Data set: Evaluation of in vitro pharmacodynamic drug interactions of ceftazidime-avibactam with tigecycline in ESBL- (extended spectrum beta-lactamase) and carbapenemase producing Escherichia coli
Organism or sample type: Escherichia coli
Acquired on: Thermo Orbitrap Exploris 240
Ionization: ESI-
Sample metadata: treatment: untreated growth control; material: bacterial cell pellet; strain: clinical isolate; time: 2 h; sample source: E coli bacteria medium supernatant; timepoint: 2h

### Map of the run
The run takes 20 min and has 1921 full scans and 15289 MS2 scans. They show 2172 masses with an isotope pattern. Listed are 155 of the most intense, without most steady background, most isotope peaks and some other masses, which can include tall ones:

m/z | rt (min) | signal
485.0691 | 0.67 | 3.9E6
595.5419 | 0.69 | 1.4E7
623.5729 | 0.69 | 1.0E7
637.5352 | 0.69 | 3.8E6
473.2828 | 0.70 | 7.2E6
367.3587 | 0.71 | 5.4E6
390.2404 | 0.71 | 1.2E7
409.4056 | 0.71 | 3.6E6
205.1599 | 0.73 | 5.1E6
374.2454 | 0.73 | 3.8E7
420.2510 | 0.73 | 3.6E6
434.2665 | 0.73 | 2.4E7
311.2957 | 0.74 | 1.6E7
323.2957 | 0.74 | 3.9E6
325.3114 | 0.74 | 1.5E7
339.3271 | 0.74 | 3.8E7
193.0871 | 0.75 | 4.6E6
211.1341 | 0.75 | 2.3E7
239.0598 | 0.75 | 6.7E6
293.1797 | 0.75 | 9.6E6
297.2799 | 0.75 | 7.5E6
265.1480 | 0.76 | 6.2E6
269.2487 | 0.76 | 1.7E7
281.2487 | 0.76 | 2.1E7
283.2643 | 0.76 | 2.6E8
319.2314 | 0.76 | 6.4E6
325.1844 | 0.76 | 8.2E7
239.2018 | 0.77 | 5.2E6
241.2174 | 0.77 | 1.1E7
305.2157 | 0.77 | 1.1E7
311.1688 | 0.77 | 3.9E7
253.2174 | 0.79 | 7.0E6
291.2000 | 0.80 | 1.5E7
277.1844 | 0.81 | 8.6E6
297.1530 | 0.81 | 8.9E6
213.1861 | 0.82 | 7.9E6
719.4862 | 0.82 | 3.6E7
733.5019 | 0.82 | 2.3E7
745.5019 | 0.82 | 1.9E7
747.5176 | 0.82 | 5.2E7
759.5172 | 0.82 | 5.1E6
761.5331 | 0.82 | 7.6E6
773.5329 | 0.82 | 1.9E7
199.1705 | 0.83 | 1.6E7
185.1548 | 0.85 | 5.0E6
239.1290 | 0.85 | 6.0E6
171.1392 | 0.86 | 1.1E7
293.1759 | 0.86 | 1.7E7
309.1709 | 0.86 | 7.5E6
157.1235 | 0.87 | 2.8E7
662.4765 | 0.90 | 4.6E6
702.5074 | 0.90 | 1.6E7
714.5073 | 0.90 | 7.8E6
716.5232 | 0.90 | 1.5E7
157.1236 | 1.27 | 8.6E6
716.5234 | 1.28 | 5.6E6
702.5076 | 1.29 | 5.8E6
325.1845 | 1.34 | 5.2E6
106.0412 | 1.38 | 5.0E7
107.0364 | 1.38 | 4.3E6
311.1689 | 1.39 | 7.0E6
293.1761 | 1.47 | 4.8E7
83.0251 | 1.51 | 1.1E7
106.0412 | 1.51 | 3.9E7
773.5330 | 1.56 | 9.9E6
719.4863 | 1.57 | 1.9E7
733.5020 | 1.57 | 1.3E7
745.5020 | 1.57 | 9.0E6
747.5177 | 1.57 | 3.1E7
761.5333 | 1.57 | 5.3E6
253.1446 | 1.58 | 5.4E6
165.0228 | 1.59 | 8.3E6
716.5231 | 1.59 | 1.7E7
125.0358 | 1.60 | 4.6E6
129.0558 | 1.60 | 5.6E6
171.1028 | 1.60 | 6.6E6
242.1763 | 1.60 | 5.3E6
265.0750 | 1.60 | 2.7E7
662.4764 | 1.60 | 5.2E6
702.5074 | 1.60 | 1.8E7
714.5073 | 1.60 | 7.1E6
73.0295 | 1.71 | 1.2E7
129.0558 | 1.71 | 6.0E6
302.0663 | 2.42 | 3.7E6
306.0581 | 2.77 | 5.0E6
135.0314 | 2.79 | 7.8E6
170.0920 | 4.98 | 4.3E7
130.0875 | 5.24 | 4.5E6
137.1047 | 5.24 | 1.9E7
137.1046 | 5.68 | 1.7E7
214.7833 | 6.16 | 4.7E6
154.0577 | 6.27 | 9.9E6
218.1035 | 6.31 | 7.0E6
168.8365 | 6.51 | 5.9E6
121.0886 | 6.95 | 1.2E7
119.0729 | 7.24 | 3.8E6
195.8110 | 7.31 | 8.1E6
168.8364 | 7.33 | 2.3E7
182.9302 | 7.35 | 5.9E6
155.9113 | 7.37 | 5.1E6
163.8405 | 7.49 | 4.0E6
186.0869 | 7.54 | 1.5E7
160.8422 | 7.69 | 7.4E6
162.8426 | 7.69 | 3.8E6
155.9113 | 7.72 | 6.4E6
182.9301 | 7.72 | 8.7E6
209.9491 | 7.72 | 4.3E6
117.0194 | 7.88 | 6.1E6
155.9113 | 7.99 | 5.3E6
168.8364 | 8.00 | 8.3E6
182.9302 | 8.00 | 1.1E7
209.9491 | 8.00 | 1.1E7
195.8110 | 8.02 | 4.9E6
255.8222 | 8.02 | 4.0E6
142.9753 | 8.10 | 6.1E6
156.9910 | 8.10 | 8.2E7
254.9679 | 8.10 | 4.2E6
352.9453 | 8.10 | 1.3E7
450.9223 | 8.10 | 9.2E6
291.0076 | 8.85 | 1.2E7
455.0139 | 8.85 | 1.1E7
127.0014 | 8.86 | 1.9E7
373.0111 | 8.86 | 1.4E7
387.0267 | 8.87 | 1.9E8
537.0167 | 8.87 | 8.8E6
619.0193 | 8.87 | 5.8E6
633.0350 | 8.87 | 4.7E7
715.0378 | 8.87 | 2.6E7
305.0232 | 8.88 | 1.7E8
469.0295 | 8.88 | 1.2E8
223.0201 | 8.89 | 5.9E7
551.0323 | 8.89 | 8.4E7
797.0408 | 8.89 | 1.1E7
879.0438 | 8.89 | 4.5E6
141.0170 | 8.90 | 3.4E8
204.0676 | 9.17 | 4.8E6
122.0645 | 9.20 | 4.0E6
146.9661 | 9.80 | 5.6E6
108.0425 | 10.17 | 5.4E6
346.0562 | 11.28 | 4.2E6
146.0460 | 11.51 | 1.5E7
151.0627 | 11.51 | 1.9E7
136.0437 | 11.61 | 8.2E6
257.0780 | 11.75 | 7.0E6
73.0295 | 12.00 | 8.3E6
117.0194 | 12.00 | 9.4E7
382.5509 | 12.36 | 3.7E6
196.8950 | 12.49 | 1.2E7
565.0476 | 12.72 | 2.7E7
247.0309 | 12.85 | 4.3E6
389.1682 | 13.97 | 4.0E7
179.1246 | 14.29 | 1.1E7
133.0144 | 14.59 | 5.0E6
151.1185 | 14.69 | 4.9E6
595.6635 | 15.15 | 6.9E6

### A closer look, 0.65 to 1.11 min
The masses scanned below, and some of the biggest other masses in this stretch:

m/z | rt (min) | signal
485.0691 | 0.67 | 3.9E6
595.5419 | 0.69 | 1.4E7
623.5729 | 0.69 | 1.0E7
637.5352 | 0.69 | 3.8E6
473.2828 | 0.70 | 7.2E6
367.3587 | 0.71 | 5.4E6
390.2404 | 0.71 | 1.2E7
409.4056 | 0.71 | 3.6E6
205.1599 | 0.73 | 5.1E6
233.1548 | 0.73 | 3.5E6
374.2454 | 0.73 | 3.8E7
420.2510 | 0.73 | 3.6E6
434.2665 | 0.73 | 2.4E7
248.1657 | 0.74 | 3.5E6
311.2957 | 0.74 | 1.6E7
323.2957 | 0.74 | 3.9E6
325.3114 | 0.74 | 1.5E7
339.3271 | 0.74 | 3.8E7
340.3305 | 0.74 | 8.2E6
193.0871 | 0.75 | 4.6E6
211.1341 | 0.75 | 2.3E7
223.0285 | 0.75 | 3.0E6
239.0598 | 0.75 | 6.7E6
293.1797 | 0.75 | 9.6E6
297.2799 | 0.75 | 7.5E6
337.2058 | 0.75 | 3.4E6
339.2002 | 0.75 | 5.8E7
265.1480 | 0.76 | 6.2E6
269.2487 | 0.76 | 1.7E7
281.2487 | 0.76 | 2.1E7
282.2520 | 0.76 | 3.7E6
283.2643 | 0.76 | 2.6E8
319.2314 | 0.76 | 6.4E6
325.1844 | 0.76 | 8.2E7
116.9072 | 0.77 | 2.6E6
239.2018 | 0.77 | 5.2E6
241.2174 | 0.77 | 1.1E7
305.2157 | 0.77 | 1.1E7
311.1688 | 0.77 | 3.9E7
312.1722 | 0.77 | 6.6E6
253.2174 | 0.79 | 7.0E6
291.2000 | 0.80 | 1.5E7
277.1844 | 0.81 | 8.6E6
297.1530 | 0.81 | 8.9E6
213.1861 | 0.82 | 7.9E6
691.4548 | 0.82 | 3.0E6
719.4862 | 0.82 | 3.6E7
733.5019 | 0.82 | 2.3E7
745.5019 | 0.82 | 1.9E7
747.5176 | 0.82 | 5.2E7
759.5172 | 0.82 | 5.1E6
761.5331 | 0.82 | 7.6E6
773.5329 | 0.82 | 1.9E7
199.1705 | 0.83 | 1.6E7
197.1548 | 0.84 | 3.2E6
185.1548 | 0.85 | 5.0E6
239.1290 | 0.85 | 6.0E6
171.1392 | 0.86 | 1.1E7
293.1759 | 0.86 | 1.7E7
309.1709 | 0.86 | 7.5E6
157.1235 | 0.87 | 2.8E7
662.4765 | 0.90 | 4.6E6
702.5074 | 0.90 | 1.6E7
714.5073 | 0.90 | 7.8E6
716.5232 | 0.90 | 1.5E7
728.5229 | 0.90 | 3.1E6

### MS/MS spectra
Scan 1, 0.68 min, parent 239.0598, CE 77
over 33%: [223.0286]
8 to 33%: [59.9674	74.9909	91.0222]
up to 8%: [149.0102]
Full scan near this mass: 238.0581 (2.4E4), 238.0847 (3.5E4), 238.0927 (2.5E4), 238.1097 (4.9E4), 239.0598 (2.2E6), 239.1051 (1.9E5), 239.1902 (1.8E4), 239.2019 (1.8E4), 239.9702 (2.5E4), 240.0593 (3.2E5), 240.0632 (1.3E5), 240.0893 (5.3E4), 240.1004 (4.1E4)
Best formula C8H16O6S as [M-H]-; not identified further.
Assigned peaks:
- 223.0286: C7H11O6S- (loss of CH4)
- 91.0222: C3H7OS- (loss of C5H8O5)
- 74.9909: C2H3OS- (loss of C6H12O5)

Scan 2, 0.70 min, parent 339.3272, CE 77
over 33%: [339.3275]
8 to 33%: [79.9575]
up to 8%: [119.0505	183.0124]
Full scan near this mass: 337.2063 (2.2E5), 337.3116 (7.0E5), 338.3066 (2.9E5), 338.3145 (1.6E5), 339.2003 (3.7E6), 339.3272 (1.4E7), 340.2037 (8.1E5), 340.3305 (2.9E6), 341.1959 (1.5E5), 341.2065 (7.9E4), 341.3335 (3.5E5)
Best ion formula, uncertain: C22H43O2-.

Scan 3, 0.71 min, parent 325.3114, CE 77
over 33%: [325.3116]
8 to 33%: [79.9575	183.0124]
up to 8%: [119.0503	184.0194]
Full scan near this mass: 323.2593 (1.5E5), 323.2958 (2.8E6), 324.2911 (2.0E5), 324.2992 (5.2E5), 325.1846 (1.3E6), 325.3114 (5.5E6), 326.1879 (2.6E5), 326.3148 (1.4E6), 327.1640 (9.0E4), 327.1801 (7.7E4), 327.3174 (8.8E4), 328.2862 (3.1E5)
Best ion formula, uncertain: C21H41O2-.

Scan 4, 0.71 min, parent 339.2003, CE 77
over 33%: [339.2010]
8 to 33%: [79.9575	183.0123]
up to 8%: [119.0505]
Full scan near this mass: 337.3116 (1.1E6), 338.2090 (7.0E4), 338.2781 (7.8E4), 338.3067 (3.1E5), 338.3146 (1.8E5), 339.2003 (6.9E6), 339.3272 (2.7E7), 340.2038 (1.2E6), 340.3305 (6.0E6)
Reads as calcium adduct ion (CaC13H35N2O3S-). The spectrum may be mixed.

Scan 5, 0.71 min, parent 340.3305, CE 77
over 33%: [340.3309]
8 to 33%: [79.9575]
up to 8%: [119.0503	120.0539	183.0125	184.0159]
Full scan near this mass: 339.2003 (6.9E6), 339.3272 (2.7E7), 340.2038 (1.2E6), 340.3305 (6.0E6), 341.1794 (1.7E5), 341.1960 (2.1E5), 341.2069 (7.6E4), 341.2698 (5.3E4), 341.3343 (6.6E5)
Best ion formula, uncertain: C22H43O2-. The selected precursor is its M+1 isotope peak.

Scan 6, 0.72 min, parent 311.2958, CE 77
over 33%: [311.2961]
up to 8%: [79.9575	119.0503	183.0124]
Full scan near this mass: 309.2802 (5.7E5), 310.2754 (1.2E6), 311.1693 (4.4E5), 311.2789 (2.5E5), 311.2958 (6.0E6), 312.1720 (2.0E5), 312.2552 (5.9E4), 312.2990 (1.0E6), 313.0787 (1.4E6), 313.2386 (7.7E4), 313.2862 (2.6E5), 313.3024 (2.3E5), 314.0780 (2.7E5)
Likely formula C20H40O2 ([M-H]-, ion C20H39O2-).

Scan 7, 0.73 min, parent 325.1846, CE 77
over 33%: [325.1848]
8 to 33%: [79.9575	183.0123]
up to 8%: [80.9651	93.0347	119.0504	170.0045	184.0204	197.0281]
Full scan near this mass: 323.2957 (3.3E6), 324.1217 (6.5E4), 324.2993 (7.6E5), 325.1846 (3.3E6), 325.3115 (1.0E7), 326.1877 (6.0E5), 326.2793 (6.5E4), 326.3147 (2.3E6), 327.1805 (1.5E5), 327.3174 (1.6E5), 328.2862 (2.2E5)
Likely formula C18H30O3S ([M-H]-, ion C18H29O3S-).
Candidates for C18H30O3S [M-H]-, with the chance of each:
- 4-dodecan-3-ylbenzenesulfonic acid, CCCCCCCCCC(CC)c1ccc(S(=O)(=O)O)cc1, p=14%
- 2-dodecan-3-ylbenzenesulfonic acid, CCCCCCCCCC(CC)c1ccccc1S(=O)(=O)O, p=5%
- 4-dodecan-2-ylbenzenesulfonic acid, CCCCCCCCCCC(C)c1ccc(S(=O)(=O)O)cc1, p=5%
- other, p=76%
Assigned peaks:
- 325.1848: C18H29O3S- (precursor)
- 183.0123: C8H7O3S- (loss of C10H22)
- 119.0504: C8H7O-
- 93.0347: C6H5O-

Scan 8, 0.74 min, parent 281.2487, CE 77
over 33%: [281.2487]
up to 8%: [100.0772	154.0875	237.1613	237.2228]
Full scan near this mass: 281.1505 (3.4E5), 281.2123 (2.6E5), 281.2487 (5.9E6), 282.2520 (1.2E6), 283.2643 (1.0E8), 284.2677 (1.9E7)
Best ion formula, uncertain: C18H33O2-. Possibly formed in the source.

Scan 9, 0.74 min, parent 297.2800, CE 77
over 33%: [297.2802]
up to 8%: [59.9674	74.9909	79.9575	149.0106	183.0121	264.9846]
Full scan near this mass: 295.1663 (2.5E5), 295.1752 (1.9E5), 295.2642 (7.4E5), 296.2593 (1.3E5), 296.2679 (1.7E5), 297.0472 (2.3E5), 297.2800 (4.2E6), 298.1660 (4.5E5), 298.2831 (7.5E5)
Ion formula C19H37O2-; adduct and structure open.

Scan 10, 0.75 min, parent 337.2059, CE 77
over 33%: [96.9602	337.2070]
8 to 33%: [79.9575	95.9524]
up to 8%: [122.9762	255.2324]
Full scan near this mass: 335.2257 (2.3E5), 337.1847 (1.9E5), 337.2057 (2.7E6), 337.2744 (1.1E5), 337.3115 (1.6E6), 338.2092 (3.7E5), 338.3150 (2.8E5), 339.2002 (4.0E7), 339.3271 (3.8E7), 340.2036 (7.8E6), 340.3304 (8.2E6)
Ion formula C16H33O5S-; adduct and structure open.
Assigned peaks:
- 337.2070: C16H33O5S- (precursor)
- 255.2324: C16H31O2- (loss of H2O3S)
- 96.9602: HO4S-

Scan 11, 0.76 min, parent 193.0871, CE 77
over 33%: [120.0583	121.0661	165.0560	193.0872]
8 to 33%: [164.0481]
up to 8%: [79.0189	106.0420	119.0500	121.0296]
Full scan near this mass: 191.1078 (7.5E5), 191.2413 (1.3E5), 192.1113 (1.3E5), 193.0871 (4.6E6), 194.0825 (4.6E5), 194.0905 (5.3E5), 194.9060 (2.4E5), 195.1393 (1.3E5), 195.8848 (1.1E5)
Likely formula C11H14O3 ([M-H]-, ion C11H13O3-).
Assigned peaks:
- 193.0872: C11H13O3- (precursor)
- 165.0560: C9H9O3- (loss of C2H4)
- 164.0481: C9H8O3-•
- 121.0661: C8H9O- (loss of C3H4O2)
- 120.0583: C8H8O-•

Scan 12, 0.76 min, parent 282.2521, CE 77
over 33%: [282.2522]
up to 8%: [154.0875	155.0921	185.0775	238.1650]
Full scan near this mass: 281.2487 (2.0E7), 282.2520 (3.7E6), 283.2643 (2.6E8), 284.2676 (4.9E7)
Ion formula C18H33O2-; adduct and structure open. The selected precursor is its M+1 isotope peak.

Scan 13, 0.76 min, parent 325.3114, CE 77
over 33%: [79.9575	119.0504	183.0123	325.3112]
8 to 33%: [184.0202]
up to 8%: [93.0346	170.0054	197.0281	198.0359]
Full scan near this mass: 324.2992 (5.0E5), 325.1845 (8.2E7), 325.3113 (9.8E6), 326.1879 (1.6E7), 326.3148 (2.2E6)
Best ion formula, uncertain: C21H41O2-. The spectrum may be mixed.

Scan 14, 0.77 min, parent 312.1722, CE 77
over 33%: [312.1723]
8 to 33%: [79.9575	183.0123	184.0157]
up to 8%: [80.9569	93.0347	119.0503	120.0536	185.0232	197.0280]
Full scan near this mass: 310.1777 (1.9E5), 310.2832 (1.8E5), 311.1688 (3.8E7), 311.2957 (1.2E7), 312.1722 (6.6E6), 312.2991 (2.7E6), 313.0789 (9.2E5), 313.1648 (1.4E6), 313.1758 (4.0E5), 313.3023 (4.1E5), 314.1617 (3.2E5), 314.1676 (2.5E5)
Likely formula C17H28O3S ([M-H]-, ion C17H27O3S-). The selected precursor is its M+1 isotope peak.

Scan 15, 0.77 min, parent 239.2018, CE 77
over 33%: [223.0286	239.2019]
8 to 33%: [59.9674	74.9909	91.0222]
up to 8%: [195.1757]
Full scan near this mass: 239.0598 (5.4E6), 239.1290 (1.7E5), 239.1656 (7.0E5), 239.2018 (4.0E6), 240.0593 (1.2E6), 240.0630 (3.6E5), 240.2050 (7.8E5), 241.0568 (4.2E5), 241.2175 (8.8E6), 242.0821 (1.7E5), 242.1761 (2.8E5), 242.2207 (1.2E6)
Ion formula C15H27O2-; adduct and structure open. Some main peaks are unassigned, so the spectrum may be mixed. The spectrum may be mixed.

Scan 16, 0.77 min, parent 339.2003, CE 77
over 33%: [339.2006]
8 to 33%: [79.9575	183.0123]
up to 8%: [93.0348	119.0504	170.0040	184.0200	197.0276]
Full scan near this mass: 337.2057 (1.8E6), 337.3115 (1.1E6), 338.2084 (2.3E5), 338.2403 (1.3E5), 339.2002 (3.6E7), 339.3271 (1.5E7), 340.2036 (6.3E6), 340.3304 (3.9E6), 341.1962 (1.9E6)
Reads as calcium adduct ion (CaC13H35N2O3S-).

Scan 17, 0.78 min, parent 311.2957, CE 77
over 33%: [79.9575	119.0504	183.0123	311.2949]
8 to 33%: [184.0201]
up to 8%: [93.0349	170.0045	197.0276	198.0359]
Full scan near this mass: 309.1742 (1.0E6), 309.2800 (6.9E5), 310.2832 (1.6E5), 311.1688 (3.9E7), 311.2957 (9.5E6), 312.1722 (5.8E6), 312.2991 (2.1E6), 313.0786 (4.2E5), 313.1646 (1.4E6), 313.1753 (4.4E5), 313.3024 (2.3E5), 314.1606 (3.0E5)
Likely formula C20H40O2 ([M-H]-, ion C20H39O2-). The spectrum may be mixed.

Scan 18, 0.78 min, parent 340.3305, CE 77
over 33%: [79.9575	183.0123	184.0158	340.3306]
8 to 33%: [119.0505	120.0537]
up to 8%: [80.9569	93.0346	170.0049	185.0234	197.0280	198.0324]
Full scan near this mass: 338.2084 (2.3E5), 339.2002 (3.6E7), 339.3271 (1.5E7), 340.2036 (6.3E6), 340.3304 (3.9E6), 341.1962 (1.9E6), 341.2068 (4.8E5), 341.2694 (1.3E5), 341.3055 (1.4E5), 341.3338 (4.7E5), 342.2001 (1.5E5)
Best ion formula, uncertain: C22H43O2-. The selected precursor is its M+1 isotope peak. The spectrum may be mixed.

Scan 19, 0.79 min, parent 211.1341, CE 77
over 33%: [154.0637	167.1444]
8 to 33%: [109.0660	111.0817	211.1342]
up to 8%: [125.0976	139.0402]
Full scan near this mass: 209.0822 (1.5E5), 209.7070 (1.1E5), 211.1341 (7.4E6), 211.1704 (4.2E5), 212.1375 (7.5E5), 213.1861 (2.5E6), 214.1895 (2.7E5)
Likely formula C12H20O3 ([M-H]-, ion C12H19O3-).
Candidates for C12H20O3 [M-H]-, with the chance of each:
- 2-tert-butyl-5,5-dimethyl-4-oxohex-2-enoic acid, CC(C)(C)C(=O)C=C(C(=O)O)C(C)(C)C, p=6%
- 3,3-bis(2-methylpropyl)oxolane-2,5-dione, CC(C)CC1(CC(C)C)CC(=O)OC1=O, p=6%
- 3,5-ditert-butyl-5-hydroxyfuran-2-one, CC(C)(C)C1=CC(O)(C(C)(C)C)OC1=O, p=6%
- 3,4-ditert-butyloxolane-2,5-dione, CC(C)(C)C1C(=O)OC(=O)C1C(C)(C)C, p=3%
- other, p=79%
Assigned peaks:
- 211.1342: C12H19O3- (precursor)
- 167.1444: C11H19O- (loss of CO2)
- 154.0637: C8H10O3-•
- 139.0402: C7H7O3- (loss of C5H12)
- 125.0976: C8H13O- (loss of C4H6O2)
- 111.0817: C7H11O- (loss of C5H8O2)
- 109.0660: C7H9O- (loss of C5H10O2)

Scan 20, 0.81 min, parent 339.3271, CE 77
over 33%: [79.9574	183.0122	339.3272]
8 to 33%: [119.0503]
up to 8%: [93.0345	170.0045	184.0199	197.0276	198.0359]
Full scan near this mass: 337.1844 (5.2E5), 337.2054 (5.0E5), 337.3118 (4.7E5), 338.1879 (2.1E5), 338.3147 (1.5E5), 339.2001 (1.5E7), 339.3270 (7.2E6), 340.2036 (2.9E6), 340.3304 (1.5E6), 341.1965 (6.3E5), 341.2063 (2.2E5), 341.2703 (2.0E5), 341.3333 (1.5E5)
Best ion formula, uncertain: C22H43O2-. The spectrum may be mixed.

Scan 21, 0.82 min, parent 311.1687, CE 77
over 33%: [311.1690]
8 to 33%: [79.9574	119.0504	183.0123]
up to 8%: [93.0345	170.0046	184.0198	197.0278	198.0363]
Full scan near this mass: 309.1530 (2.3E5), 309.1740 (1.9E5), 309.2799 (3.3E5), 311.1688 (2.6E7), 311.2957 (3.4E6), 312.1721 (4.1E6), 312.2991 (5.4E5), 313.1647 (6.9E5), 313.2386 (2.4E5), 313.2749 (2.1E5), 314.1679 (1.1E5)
Likely formula C17H28O3S ([M-H]-, ion C17H27O3S-). Class: Benzene and substituted derivatives.
Candidates for C17H28O3S [M-H]-, with the chance of each:
- 4-undecan-3-ylbenzenesulfonic acid, CCCCCCCCC(CC)c1ccc(S(=O)(=O)O)cc1, p=14%
- 4-undecan-2-ylbenzenesulfonic acid, CCCCCCCCCC(C)c1ccc(S(=O)(=O)O)cc1, p=8%
- other, p=78%
Assigned peaks:
- 311.1690: C17H27O3S- (precursor)
- 184.0198: C8H8O3S-•
- 183.0123: C8H7O3S- (loss of C9H20)
- 119.0504: C8H7O- (loss of C9H20O2S)
- 93.0345: C6H5O-

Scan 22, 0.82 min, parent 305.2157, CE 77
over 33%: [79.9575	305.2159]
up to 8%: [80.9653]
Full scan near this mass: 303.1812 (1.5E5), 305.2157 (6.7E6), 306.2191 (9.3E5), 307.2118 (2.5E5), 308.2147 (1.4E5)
Likely 1-Hexadecanesulfonic acid, CCCCCCCCCCCCCCCCS(=O)(=O)O or a close isomer (C16H34O3S, [M-H]-). Class: Organic sulfonic acids and derivatives.

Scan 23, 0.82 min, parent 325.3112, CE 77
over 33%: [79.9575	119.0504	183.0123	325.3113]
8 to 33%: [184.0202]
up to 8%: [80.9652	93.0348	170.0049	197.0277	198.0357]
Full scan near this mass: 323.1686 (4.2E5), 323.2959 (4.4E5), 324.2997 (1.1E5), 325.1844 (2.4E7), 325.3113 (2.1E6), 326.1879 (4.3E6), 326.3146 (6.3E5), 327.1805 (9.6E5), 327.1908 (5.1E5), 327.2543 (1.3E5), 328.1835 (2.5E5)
Best ion formula, uncertain: C21H41O2-. The spectrum may be mixed.

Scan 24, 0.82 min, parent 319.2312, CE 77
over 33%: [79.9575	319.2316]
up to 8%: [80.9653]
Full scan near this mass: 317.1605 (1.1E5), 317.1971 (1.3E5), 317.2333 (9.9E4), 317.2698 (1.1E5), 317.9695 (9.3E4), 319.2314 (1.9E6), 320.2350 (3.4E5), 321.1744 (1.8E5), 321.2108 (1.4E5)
Likely formula C17H36O3S ([M-H]-, ion C17H35O3S-).
Candidates for C17H36O3S [M-H]-, with the chance of each:
- heptadecane-1-sulfonic acid, CCCCCCCCCCCCCCCCCS(=O)(=O)O, p=10%
- other, p=90%
Assigned peaks:
- 319.2316: C17H35O3S- (precursor)
- 80.9653: HO3S-

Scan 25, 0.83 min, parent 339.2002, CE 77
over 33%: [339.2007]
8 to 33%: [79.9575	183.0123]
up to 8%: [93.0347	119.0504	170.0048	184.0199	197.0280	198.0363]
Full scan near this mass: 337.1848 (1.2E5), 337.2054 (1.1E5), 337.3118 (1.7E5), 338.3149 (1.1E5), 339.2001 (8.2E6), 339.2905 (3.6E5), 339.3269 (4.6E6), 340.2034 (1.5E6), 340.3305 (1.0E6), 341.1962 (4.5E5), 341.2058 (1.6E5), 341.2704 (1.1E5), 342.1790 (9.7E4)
Reads as calcium adduct ion (CaC13H35N2O3S-).

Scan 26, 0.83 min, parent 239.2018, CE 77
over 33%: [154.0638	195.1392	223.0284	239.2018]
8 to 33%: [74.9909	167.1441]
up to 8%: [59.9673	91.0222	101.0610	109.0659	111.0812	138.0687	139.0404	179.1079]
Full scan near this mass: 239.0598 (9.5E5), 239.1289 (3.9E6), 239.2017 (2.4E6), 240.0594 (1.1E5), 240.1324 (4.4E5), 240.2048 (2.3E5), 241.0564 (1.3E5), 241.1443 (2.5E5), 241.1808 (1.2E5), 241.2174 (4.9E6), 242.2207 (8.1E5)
Formula: undetermined. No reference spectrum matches. The spectrum may be mixed.

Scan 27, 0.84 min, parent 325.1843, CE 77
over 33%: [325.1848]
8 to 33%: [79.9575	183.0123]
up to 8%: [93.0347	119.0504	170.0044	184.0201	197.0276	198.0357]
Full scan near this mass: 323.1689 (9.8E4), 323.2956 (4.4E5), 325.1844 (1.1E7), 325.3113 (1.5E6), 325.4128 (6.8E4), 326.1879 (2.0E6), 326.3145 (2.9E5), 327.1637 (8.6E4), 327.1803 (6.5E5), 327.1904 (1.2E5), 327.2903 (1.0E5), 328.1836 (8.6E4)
Likely formula C18H30O3S ([M-H]-, ion C18H29O3S-). Class: Benzene and substituted derivatives.
Candidates for C18H30O3S [M-H]-, with the chance of each:
- 4-dodecan-3-ylbenzenesulfonic acid, CCCCCCCCCC(CC)c1ccc(S(=O)(=O)O)cc1, p=14%
- 2-dodecan-3-ylbenzenesulfonic acid, CCCCCCCCCC(CC)c1ccccc1S(=O)(=O)O, p=5%
- 4-dodecan-2-ylbenzenesulfonic acid, CCCCCCCCCCC(C)c1ccc(S(=O)(=O)O)cc1, p=5%
- other, p=76%
Assigned peaks:
- 325.1848: C18H29O3S- (precursor)
- 197.0276: C9H9O3S- (loss of C9H20)
- 184.0201: C8H8O3S-•
- 183.0123: C8H7O3S- (loss of C10H22)
- 119.0504: C8H7O-
- 93.0347: C6H5O-

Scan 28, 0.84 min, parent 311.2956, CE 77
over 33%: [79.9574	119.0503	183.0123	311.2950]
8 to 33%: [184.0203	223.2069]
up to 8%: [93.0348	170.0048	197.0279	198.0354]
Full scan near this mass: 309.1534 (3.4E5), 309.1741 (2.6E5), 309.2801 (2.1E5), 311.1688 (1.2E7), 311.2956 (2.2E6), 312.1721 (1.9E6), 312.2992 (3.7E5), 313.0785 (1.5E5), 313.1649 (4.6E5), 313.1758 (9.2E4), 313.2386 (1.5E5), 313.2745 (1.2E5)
Likely formula C20H40O2 ([M-H]-, ion C20H39O2-). The spectrum may be mixed.

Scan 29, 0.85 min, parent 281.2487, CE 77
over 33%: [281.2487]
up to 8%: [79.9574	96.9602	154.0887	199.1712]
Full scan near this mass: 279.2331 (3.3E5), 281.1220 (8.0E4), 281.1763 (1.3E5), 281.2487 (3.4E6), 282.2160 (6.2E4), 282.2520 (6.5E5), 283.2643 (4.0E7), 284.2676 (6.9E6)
Ion formula C18H33O2-; adduct and structure open. Possibly formed in the source.

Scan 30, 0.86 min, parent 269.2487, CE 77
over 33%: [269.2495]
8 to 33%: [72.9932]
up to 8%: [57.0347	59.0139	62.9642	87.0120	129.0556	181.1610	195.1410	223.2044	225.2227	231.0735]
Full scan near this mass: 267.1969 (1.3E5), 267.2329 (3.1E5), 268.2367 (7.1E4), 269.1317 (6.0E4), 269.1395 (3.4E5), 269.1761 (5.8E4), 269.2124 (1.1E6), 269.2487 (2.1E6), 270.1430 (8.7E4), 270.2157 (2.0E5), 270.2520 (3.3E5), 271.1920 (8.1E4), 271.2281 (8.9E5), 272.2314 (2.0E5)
Ion formula C17H33O2-; adduct and structure open. Possibly formed in the source.

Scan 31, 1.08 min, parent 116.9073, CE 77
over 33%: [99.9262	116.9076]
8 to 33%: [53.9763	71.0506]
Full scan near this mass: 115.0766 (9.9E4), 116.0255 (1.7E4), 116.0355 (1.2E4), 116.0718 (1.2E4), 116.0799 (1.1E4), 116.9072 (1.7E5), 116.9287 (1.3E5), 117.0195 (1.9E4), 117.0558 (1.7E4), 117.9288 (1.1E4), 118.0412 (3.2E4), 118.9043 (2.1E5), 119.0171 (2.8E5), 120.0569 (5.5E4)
Ion formula CCl3-; adduct and structure open. This scan alone may not settle the call.

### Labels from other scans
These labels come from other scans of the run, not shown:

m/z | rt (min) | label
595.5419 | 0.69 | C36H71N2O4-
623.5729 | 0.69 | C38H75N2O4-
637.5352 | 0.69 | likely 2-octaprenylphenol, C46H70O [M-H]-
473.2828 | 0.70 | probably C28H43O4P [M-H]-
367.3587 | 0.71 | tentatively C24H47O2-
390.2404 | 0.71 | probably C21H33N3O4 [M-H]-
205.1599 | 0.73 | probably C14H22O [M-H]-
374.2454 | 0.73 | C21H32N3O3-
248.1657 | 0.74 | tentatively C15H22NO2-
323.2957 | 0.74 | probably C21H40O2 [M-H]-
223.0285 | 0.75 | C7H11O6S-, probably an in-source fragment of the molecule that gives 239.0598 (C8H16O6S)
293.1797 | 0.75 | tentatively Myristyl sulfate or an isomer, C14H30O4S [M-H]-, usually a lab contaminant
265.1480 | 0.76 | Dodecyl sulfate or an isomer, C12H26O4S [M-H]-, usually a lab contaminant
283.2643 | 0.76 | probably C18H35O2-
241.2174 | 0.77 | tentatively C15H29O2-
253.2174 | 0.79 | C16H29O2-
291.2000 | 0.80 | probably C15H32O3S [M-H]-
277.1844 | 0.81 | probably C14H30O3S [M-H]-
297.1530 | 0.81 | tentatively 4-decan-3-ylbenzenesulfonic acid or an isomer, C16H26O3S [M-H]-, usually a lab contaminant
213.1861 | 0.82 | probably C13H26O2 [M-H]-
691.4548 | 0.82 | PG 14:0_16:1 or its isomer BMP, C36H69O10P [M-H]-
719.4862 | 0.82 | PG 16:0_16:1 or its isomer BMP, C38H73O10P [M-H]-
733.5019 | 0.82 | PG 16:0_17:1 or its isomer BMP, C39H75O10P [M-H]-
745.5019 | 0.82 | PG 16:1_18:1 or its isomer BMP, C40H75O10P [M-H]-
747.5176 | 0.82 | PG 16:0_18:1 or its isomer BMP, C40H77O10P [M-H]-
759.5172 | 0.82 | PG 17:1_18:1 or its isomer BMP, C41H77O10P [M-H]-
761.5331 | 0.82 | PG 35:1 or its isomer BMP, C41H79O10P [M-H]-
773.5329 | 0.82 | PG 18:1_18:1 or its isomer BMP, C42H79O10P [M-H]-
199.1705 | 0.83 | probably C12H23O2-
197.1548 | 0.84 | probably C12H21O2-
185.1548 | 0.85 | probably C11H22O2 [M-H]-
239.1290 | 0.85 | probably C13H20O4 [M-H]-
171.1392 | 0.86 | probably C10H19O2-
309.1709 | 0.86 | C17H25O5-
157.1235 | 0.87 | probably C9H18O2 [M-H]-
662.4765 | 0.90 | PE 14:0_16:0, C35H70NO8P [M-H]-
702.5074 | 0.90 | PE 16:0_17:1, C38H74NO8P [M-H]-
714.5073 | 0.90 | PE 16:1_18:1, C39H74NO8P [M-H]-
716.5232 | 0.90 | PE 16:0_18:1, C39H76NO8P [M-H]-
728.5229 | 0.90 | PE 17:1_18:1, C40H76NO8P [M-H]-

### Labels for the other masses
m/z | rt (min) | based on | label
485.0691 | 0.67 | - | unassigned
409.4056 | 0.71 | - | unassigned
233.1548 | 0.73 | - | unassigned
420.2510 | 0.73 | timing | probably [M+HCOO]- of the molecule that gives 374.2454 (C21H33N3O3)
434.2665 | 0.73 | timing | probably [M+CH3COO]- of the molecule that gives 374.2454 (C21H33N3O3)
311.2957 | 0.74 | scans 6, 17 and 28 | probably C20H40O2 [M-H]-
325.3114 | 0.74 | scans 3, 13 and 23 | tentatively C21H41O2-
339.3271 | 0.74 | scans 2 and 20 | tentatively C22H43O2-
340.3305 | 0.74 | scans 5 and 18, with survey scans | probably an isotope peak of 339.3271
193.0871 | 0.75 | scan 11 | probably C11H14O3 [M-H]-
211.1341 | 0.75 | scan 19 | probably C12H20O3 [M-H]-
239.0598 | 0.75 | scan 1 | probably C8H16O6S [M-H]-
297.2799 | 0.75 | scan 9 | probably C19H37O2-
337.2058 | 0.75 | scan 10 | C16H33O5S-
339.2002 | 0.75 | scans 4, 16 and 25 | probably a calcium adduct ion
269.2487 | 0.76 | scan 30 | probably C17H33O2-
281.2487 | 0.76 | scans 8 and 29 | tentatively C18H33O2-
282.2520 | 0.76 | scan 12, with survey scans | probably an isotope peak of 281.2487
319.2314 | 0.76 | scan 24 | probably C17H36O3S [M-H]-
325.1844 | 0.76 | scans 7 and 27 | probably C18H30O3S [M-H]-
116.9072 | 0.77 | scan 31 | probably CCl3-
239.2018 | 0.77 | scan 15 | probably C15H27O2- (the spectrum may be mixed)
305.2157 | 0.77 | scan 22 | likely 1-Hexadecanesulfonic acid or an isomer, C16H34O3S [M-H]-, usually a lab contaminant
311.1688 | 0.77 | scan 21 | probably C17H28O3S [M-H]-
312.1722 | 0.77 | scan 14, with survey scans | probably an isotope peak of 311.1688
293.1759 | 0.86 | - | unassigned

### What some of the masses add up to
- At 0.73 min, 3 masses probably come from one molecule, C21H33N3O3: 374.2454 [M-H]-, 420.2510 [M+HCOO]- and 434.2665 [M+CH3COO]-.
- At 0.75 min, 2 masses probably come from one molecule, C8H16O6S: 239.0598 [M-H]- and 223.0285 fragment.